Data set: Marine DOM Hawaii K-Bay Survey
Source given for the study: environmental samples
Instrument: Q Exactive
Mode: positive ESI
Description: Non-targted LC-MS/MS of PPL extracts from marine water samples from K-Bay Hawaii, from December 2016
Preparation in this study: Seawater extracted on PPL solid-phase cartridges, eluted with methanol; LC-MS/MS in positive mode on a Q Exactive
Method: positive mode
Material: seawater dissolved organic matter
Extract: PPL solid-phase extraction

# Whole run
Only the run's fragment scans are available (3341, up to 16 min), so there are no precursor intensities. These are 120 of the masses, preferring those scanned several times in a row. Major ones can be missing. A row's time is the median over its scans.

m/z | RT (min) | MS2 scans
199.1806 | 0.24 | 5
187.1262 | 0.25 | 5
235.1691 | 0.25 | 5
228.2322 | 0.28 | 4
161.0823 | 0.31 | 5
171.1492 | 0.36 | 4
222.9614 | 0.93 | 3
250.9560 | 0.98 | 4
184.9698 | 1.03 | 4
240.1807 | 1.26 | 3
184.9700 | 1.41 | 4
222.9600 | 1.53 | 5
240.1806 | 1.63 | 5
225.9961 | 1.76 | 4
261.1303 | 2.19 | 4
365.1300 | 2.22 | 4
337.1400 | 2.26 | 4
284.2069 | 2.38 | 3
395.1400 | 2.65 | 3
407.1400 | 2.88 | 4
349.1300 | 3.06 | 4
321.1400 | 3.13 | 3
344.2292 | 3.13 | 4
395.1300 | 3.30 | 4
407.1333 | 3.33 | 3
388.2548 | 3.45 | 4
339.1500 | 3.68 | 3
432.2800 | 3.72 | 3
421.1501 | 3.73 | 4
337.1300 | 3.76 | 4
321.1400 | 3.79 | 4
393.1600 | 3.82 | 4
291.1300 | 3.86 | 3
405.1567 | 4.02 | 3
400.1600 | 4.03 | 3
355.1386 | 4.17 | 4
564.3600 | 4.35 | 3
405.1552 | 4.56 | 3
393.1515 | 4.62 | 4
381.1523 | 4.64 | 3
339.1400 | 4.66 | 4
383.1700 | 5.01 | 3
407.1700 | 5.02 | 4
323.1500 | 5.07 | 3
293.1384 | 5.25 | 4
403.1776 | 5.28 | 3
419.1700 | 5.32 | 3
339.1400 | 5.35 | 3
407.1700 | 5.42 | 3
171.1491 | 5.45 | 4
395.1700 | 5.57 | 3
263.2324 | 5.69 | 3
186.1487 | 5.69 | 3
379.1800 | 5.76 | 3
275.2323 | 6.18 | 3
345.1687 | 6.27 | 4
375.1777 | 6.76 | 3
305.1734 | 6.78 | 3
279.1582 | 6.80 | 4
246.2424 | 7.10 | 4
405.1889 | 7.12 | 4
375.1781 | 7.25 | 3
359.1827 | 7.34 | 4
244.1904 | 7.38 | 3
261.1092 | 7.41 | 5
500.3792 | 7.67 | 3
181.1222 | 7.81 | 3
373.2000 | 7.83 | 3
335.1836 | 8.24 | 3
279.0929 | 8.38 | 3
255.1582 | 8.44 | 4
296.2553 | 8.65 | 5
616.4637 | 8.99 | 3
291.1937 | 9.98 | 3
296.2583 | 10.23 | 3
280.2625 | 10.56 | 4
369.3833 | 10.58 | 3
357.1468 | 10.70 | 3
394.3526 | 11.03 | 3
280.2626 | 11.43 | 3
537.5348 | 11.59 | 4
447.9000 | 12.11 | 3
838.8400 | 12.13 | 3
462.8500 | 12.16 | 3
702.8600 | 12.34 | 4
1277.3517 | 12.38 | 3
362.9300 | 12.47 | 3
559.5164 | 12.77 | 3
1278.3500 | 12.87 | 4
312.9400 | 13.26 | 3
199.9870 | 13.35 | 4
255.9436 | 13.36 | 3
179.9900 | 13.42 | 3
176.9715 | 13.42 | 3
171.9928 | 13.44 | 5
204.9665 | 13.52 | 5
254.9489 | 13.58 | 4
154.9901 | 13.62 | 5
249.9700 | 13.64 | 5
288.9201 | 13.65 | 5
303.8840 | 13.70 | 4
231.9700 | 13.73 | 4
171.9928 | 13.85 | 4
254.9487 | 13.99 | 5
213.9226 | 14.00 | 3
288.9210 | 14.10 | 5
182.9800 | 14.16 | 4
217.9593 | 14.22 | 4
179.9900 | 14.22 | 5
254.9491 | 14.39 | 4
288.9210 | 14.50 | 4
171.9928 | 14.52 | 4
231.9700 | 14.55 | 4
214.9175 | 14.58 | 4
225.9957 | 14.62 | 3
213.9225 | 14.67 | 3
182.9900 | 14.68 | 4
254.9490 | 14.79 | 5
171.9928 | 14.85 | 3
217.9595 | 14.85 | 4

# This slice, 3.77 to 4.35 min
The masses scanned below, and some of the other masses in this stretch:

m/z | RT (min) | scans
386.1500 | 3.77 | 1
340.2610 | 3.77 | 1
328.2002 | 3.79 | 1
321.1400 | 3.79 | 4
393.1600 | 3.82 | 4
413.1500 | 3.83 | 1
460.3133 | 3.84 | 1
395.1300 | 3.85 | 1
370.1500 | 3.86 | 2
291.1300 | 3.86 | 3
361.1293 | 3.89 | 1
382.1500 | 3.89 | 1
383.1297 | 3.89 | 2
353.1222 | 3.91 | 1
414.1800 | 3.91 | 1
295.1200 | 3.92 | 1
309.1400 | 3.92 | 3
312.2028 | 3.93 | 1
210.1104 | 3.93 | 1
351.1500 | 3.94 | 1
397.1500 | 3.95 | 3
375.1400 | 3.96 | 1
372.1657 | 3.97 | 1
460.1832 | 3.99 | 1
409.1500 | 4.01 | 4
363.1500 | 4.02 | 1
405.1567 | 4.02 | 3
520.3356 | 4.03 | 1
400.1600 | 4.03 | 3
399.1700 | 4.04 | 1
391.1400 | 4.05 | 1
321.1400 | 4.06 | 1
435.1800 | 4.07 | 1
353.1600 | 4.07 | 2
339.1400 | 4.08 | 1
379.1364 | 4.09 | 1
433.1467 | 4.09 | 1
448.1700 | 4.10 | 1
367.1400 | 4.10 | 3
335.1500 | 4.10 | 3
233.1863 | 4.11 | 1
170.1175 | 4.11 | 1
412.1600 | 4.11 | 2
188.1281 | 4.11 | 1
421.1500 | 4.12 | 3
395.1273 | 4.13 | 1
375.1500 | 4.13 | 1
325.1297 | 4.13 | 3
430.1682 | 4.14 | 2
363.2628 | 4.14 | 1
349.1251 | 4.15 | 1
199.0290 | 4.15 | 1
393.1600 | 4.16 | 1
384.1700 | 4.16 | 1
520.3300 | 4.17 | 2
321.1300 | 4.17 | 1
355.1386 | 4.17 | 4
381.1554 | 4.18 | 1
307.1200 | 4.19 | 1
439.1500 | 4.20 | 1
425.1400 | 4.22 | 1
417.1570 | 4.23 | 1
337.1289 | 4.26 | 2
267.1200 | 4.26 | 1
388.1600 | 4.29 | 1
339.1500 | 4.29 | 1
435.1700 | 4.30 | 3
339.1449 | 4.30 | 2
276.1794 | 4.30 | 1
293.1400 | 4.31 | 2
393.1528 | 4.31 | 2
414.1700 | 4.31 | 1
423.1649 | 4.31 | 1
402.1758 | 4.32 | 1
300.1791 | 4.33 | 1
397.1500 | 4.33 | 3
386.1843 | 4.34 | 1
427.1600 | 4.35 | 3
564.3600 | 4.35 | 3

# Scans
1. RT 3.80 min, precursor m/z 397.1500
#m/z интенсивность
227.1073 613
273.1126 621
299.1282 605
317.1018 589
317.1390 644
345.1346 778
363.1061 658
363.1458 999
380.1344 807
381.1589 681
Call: Likely metal adduct ion.

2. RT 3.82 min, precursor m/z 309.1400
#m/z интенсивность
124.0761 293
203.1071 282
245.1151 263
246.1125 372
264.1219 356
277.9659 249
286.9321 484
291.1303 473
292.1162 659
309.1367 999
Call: Precursor loses H2O to 291.1303. Small ions: 124.0761 C7H10NO+.

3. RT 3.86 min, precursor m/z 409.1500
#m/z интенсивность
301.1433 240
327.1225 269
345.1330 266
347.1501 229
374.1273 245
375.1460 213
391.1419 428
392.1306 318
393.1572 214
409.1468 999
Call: C20H25O9+; most likely C20H24O9 as [M+H]+. No structure assigned.
Peak formulas, by exact mass: 409.1468 C20H25O9+ (precursor) | 347.1501 C19H23O6+ (loss of CH2O3) | 345.1330 C19H21O6+ (loss of CH2O2 + H2O) | 327.1225 C19H19O5+ | 301.1433 C18H21O4+
Candidates for C20H24O9 [M+H]+, with the chance of each: 0.44 Eurycomanone, C=C1C(O)C2(O)OCC34C(CC5C(C)=CC(=O)C(O)C5(C)C23)OC(=O)C(O)C14O | 0.08 CC1C(=O)OC2C(O)C34C5CC(C(C)(C)C)C36CC(=O)OC6OC4(C(=O)O5)C12O | 0.06 CC1C(=O)OC2CC34C5OC(=O)C3(OC3OC(=O)C(O)C34C(C(C)(C)C)C5O)C21 | 0.05 CC1=CC(=O)C(O)C2(C)C1CC1OC(=O)C(O)C3(O)C(C)C4(O)C(=O)OCC13C42 | 0.37 other

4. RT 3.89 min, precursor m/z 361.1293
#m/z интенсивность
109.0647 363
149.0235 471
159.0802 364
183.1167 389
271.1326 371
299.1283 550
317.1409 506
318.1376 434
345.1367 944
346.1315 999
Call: Precursor loses CO2 to 317.1409.

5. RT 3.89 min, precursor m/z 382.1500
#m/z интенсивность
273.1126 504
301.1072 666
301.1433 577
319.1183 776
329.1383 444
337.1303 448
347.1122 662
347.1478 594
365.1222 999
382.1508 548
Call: Reads as calcium adduct ion (CaC14H30O9+).

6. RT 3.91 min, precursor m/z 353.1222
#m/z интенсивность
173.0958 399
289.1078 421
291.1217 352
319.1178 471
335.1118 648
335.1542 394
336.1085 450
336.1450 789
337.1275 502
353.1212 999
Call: Ion formula probably C17H21O8+. This ion alone may not settle the call.
Peak formulas, by exact mass: 353.1212 C17H21O8+ (precursor) | 335.1118 C17H19O7+ (loss of H2O) | 291.1217 C16H19O5+ (loss of CH2O3) | 289.1078 C16H17O5+ (loss of CH2O2 + H2O) | 173.0958 C12H13O+

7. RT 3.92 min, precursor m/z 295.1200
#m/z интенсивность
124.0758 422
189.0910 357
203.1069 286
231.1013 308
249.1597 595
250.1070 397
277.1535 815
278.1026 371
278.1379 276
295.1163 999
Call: Reads as calcium adduct ion (CaC12H21N3O3+).

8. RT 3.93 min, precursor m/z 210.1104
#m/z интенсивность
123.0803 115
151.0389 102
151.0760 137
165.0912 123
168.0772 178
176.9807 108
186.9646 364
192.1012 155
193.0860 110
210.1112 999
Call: Composition C9H17NNaO3+; not identified further. This ion alone may not settle the call.

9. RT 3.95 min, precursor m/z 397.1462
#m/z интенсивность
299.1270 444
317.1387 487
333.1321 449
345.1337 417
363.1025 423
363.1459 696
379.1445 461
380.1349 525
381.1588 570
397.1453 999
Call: Likely metal adduct ion.

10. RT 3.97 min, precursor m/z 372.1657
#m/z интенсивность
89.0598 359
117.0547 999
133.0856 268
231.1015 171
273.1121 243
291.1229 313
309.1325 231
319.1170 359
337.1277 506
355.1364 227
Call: C17H26NO8+; most likely C17H22O8 as [M+NH4]+. No structure assigned.
Peak formulas, by exact mass: 337.1277 C17H21O7+ (loss of H2O + NH3) | 319.1170 C17H19O6+ (loss of 2 H2O + NH3) | 309.1325 C16H21O6+ (loss of CH5NO2) | 291.1229 C16H19O5+ | 273.1121 C16H17O4+ | 231.1015 C14H15O3+ | 133.0856 C6H13O3+ | 117.0547 C5H9O3+ | 89.0598 C4H9O2+

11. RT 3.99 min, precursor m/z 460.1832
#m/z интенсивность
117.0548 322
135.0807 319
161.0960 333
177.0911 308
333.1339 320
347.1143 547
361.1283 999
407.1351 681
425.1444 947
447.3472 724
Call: Ion formula probably C20H30NO11+. This scan alone may not settle the call.
Peak formulas, by exact mass: 425.1444 C20H25O10+ (loss of H2O + NH3) | 407.1351 C20H23O9+ (loss of 2 H2O + NH3) | 361.1283 C19H21O7+ | 347.1143 C18H19O7+ | 333.1339 C18H21O6+ | 177.0911 C11H13O2+ | 161.0960 C11H13O+ | 135.0807 C9H11O+ | 117.0548 C5H9O3+

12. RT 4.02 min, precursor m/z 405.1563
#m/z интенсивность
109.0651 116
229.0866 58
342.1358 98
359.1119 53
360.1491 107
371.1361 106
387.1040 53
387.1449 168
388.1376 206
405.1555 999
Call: Ion formula probably C21H25O8+. This scan alone may not settle the call.
Peak formulas, by exact mass: 405.1555 C21H25O8+ (precursor) | 387.1449 C21H23O7+ (loss of H2O) | 359.1119 C19H19O7+ (loss of C2H6O) | 229.0866 C14H13O3+ | 109.0651 C7H9O+

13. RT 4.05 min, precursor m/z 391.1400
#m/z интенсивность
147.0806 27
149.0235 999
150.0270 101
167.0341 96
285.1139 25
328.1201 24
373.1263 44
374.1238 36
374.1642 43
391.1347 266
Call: Formula candidates: C19H24N2O5P+, score 0.29.

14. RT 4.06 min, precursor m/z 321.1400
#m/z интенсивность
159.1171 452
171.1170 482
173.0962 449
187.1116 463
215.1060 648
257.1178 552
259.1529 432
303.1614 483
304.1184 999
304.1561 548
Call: Unknown.

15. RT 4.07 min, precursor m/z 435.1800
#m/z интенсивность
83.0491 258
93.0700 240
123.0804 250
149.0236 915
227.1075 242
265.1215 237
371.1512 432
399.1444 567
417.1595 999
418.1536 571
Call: Precursor loses NH3 to 418.1536. Small ions: 93.0700 C7H9+.

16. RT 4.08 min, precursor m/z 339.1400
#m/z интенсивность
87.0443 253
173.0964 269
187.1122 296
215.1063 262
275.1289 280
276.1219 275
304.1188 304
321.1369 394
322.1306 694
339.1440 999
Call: Small ions: 87.0443 C4H7O2+.

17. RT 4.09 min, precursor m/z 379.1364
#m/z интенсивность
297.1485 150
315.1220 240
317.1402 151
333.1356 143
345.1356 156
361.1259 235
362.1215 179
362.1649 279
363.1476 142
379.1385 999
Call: Ion formula probably C19H23O8+. This scan alone may not settle the call.
Peak formulas, by exact mass: 379.1385 C19H23O8+ (precursor) | 361.1259 C19H21O7+ (loss of H2O) | 333.1356 C18H21O6+ (loss of CH2O2) | 317.1402 C18H21O5+ (loss of CH2O3) | 315.1220 C18H19O5+ (loss of CH2O2 + H2O)

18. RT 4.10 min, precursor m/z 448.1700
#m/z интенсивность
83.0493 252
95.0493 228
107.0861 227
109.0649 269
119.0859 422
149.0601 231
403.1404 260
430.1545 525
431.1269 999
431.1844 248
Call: Small ions: 119.0859 C9H11+, 107.0861 C8H11+.

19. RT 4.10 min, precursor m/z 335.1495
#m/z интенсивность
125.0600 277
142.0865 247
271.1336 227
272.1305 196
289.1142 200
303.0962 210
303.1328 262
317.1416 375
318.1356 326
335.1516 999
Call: C18H23O6+; most likely C18H22O6 as [M+H]+. No structure assigned.
Peak formulas, by exact mass: 335.1516 C18H23O6+ (precursor) | 271.1336 C17H19O3+ (loss of CH2O2 + H2O) | 125.0600 C7H9O2+

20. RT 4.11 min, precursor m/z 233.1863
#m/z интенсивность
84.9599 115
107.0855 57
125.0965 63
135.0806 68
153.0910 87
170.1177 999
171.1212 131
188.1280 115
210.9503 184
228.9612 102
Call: C11H25N2O3+; most likely C11H21NO3 as [M+NH4]+. No structure assigned.
Peak formulas, by exact mass: 188.1280 C9H18NO3+ (loss of C2H7N) | 170.1177 C9H16NO2+ | 125.0965 C8H13O+ | 107.0855 C8H11+
Candidates for C11H21NO3 [M+NH4]+, with the chance of each: 0.41 ethyl 9-amino-9-oxononanoate, CCOC(=O)CCCCCCCC(N)=O | 0.03 CN(C)C(=O)CCCCCCCC(=O)O (in silico) | 0.56 other

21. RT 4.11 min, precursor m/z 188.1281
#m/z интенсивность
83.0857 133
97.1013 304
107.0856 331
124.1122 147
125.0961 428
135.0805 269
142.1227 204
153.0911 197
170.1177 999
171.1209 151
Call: [M+H]+ of C9H17NO3; best candidate, uncertain: 9-amino-9-oxononanoic acid, NC(=O)CCCCCCCC(=O)O. Likely class: Fatty Acyls.
Peak formulas, by exact mass: 170.1177 C9H16NO2+ (loss of H2O) | 153.0911 C9H13O2+ (loss of H2O + NH3) | 142.1227 C8H16NO+ (loss of CH2O2) | 135.0805 C9H11O+ (loss of 2 H2O + NH3) | 125.0961 C8H13O+ (loss of CH5NO2) | 124.1122 C8H14N+ (loss of CH2O2 + H2O) | 107.0856 C8H11+ | 97.1013 C7H13+ (loss of C2H5NO3) | 83.0857 C6H11+
Candidates for C9H17NO3 [M+H]+, with the chance of each: 0.53 9-amino-9-oxononanoic acid, NC(=O)CCCCCCCC(=O)O | 0.07 8-amino-7-oxononanoic acid, CC(N)C(=O)CCCCCC(=O)O | 0.05 8-amino-2-methyl-8-oxooctanoic acid, CC(CCCCCC(N)=O)C(=O)O | 0.35 other

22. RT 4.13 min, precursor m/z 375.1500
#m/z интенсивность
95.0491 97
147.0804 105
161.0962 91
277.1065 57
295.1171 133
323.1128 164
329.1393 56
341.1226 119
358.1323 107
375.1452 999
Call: No confident match or formula.

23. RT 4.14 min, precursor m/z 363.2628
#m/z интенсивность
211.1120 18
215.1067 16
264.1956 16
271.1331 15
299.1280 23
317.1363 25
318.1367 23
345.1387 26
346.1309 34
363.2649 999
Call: Not annotated.

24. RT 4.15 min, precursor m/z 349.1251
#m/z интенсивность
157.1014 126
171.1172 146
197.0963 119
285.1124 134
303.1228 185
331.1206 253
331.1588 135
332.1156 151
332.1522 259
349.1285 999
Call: Ion formula probably C16H22NaO7+.
Peak formulas, by exact mass: 349.1285 C16H22NaO7+ (precursor) | 197.0963 C14H13O+ | 171.1172 C13H15+ | 157.1014 C12H13+

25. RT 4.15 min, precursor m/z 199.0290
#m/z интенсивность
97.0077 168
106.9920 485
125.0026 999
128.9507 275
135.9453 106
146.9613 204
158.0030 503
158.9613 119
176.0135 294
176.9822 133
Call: Likely inorganic or metal-containing ion. This scan alone may not settle the call.

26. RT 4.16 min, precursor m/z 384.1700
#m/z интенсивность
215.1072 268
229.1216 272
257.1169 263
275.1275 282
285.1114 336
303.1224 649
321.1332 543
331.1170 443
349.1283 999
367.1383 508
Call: Reads as calcium adduct ion (CaC18H29N2O3Na+).

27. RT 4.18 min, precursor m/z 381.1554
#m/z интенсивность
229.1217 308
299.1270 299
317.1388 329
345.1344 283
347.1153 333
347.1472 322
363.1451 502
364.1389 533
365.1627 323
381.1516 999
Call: Ion formula probably C19H25O8+.
Peak formulas, by exact mass: 381.1516 C19H25O8+ (precursor) | 363.1451 C19H23O7+ (loss of H2O) | 345.1344 C19H21O6+ (loss of 2 H2O) | 317.1388 C18H21O5+ (loss of CH2O2 + H2O) | 299.1270 C18H19O4+ | 229.1217 C15H17O2+

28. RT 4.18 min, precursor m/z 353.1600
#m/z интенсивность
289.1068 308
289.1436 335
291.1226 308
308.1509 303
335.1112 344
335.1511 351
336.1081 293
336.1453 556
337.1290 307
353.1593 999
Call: C18H25O7+; most likely C18H24O7 as [M+H]+. No structure assigned.
Peak formulas, by exact mass: 353.1593 C18H25O7+ (precursor) | 337.1290 C17H21O7+ (loss of CH4) | 335.1511 C18H23O6+ (loss of H2O) | 291.1226 C16H19O5+ (loss of C2H6O2) | 289.1436 C17H21O4+ (loss of CH2O2 + H2O) | 289.1068 C16H17O5+

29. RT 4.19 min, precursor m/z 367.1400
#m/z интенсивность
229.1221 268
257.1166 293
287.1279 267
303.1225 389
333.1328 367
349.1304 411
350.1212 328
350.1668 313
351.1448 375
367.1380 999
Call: Likely metal adduct ion.

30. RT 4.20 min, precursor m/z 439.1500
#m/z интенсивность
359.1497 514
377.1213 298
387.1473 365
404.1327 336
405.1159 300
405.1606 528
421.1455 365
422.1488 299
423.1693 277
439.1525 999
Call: Unassigned.

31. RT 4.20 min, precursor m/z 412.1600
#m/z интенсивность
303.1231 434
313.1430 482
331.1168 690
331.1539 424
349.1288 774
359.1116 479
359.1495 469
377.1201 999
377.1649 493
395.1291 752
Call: Composition C19H26NO9+; not identified further.
Peak formulas, by exact mass: 359.1116 C19H19O7+ (loss of 2 H2O + NH3) | 349.1288 C18H21O7+ (loss of CH5NO2) | 331.1168 C18H19O6+ | 303.1231 C17H19O5+

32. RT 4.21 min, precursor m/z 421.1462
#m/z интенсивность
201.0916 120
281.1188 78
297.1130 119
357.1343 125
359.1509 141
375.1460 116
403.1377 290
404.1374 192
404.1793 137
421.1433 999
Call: Precursor loses H2O to 403.1377.

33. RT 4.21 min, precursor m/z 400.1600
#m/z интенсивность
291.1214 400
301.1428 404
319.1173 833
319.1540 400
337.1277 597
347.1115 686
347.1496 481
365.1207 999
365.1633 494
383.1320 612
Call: C18H26NO9+; most likely C18H22O9 as [M+NH4]+. No structure assigned.
Peak formulas, by exact mass: 383.1320 C18H23O9+ (loss of NH3) | 347.1115 C18H19O7+ (loss of 2 H2O + NH3) | 337.1277 C17H21O7+ (loss of CH5NO2) | 319.1173 C17H19O6+ | 291.1214 C16H19O5+

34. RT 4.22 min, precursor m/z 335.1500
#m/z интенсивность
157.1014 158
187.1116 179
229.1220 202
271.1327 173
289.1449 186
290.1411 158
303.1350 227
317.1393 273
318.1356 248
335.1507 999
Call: C18H23O6+; most likely C18H22O6 as [M+H]+. No structure assigned.
Peak formulas, by exact mass: 335.1507 C18H23O6+ (precursor) | 317.1393 C18H21O5+ (loss of H2O) | 289.1449 C17H21O4+ (loss of CH2O2) | 271.1327 C17H19O3+ (loss of CH2O2 + H2O) | 229.1220 C15H17O2+ | 187.1116 C13H15O+ | 157.1014 C12H13+

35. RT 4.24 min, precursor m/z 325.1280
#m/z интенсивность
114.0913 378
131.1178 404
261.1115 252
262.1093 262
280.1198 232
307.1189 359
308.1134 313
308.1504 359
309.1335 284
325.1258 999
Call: Likely metal adduct ion.

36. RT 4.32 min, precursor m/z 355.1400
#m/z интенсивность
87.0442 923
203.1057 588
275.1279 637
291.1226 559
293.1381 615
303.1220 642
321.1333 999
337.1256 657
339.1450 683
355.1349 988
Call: Likely metal adduct ion.

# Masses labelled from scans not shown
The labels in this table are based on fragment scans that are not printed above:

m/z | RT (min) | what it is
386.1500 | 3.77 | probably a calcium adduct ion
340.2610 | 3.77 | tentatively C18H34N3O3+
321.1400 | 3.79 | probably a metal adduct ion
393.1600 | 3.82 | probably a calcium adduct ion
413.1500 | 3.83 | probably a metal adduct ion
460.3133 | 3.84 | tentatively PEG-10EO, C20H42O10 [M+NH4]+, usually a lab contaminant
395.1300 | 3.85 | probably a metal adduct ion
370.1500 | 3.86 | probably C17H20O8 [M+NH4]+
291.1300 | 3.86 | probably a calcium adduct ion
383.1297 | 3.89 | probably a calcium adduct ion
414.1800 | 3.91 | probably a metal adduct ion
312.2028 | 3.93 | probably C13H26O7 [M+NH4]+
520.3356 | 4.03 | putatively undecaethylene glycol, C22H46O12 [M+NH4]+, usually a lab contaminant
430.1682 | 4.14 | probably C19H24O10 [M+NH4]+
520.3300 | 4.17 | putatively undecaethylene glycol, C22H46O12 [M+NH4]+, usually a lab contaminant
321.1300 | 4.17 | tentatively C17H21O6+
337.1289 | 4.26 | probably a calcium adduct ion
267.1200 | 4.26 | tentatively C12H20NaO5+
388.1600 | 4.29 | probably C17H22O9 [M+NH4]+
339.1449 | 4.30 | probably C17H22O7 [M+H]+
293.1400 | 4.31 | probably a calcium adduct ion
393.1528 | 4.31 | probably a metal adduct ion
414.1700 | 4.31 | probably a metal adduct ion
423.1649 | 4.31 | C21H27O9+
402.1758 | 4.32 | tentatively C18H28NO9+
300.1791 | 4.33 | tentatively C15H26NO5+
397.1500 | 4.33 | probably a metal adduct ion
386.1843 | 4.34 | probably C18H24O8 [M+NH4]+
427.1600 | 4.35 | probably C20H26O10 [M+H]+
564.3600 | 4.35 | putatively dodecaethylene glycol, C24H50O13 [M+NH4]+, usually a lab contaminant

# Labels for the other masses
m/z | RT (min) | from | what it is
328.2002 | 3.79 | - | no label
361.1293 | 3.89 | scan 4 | no label
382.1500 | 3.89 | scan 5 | probably a calcium adduct ion
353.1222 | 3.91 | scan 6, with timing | probably [M+H]+ of the molecule that gives 370.1500 (C17H20O8)
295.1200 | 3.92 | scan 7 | probably a calcium adduct ion
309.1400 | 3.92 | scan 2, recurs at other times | no label (perhaps background, or a peak's tail)
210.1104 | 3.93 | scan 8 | probably C9H17NNaO3+
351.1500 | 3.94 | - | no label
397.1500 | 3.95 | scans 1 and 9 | probably a metal adduct ion
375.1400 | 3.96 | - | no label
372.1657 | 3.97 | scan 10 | probably C17H22O8 [M+NH4]+
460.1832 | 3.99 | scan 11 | tentatively C20H30NO11+
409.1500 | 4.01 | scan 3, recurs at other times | probably C20H24O9 [M+H]+ (perhaps background, or a peak's tail)
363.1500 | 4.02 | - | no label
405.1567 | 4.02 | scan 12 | tentatively C21H25O8+
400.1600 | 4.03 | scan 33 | probably C18H22O9 [M+NH4]+
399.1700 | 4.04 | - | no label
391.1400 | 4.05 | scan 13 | no label
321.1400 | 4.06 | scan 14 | no label
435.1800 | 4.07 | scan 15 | no label
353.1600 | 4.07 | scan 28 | probably C18H24O7 [M+H]+
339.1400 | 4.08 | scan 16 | no label
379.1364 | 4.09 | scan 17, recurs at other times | tentatively C19H23O8+ (perhaps background, or a peak's tail)
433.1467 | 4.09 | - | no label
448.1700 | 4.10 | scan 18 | no label
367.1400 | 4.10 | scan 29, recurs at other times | probably a metal adduct ion (perhaps background, or a peak's tail)
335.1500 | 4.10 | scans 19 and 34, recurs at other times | probably C18H22O6 [M+H]+ (perhaps background, or a peak's tail)
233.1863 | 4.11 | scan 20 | probably C11H21NO3 [M+NH4]+
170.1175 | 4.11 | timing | probably [M+H-H2O]+ of the molecule that gives 188.1281 (tentatively 9-amino-9-oxononanoic acid)
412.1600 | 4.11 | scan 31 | C19H26NO9+
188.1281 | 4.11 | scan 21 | tentatively 9-amino-9-oxononanoic acid, C9H17NO3 [M+H]+
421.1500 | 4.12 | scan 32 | no label
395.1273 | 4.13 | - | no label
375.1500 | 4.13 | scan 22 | no label
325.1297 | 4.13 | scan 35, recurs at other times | probably a metal adduct ion (perhaps background, or a peak's tail)
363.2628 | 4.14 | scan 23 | no label
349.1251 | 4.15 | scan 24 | tentatively C16H22NaO7+
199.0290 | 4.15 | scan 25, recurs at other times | probably an inorganic or metal-containing ion (perhaps background, or a peak's tail)
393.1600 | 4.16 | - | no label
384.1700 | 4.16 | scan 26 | probably a calcium adduct ion
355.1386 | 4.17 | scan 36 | probably a metal adduct ion
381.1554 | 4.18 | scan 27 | tentatively C19H25O8+
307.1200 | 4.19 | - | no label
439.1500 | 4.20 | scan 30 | no label
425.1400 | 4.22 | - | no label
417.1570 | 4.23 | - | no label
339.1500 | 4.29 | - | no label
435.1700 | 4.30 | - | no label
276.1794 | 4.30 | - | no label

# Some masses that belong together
- At 3.86 min, 2 masses probably come from one molecule, C17H20O8: 370.1500 [M+NH4]+ and 353.1222 [M+H]+.
- At 4.11 min, 2 masses probably come from one molecule, tentatively 9-amino-9-oxononanoic acid (C9H17NO3): 188.1281 [M+H]+ and 170.1175 [M+H-H2O]+.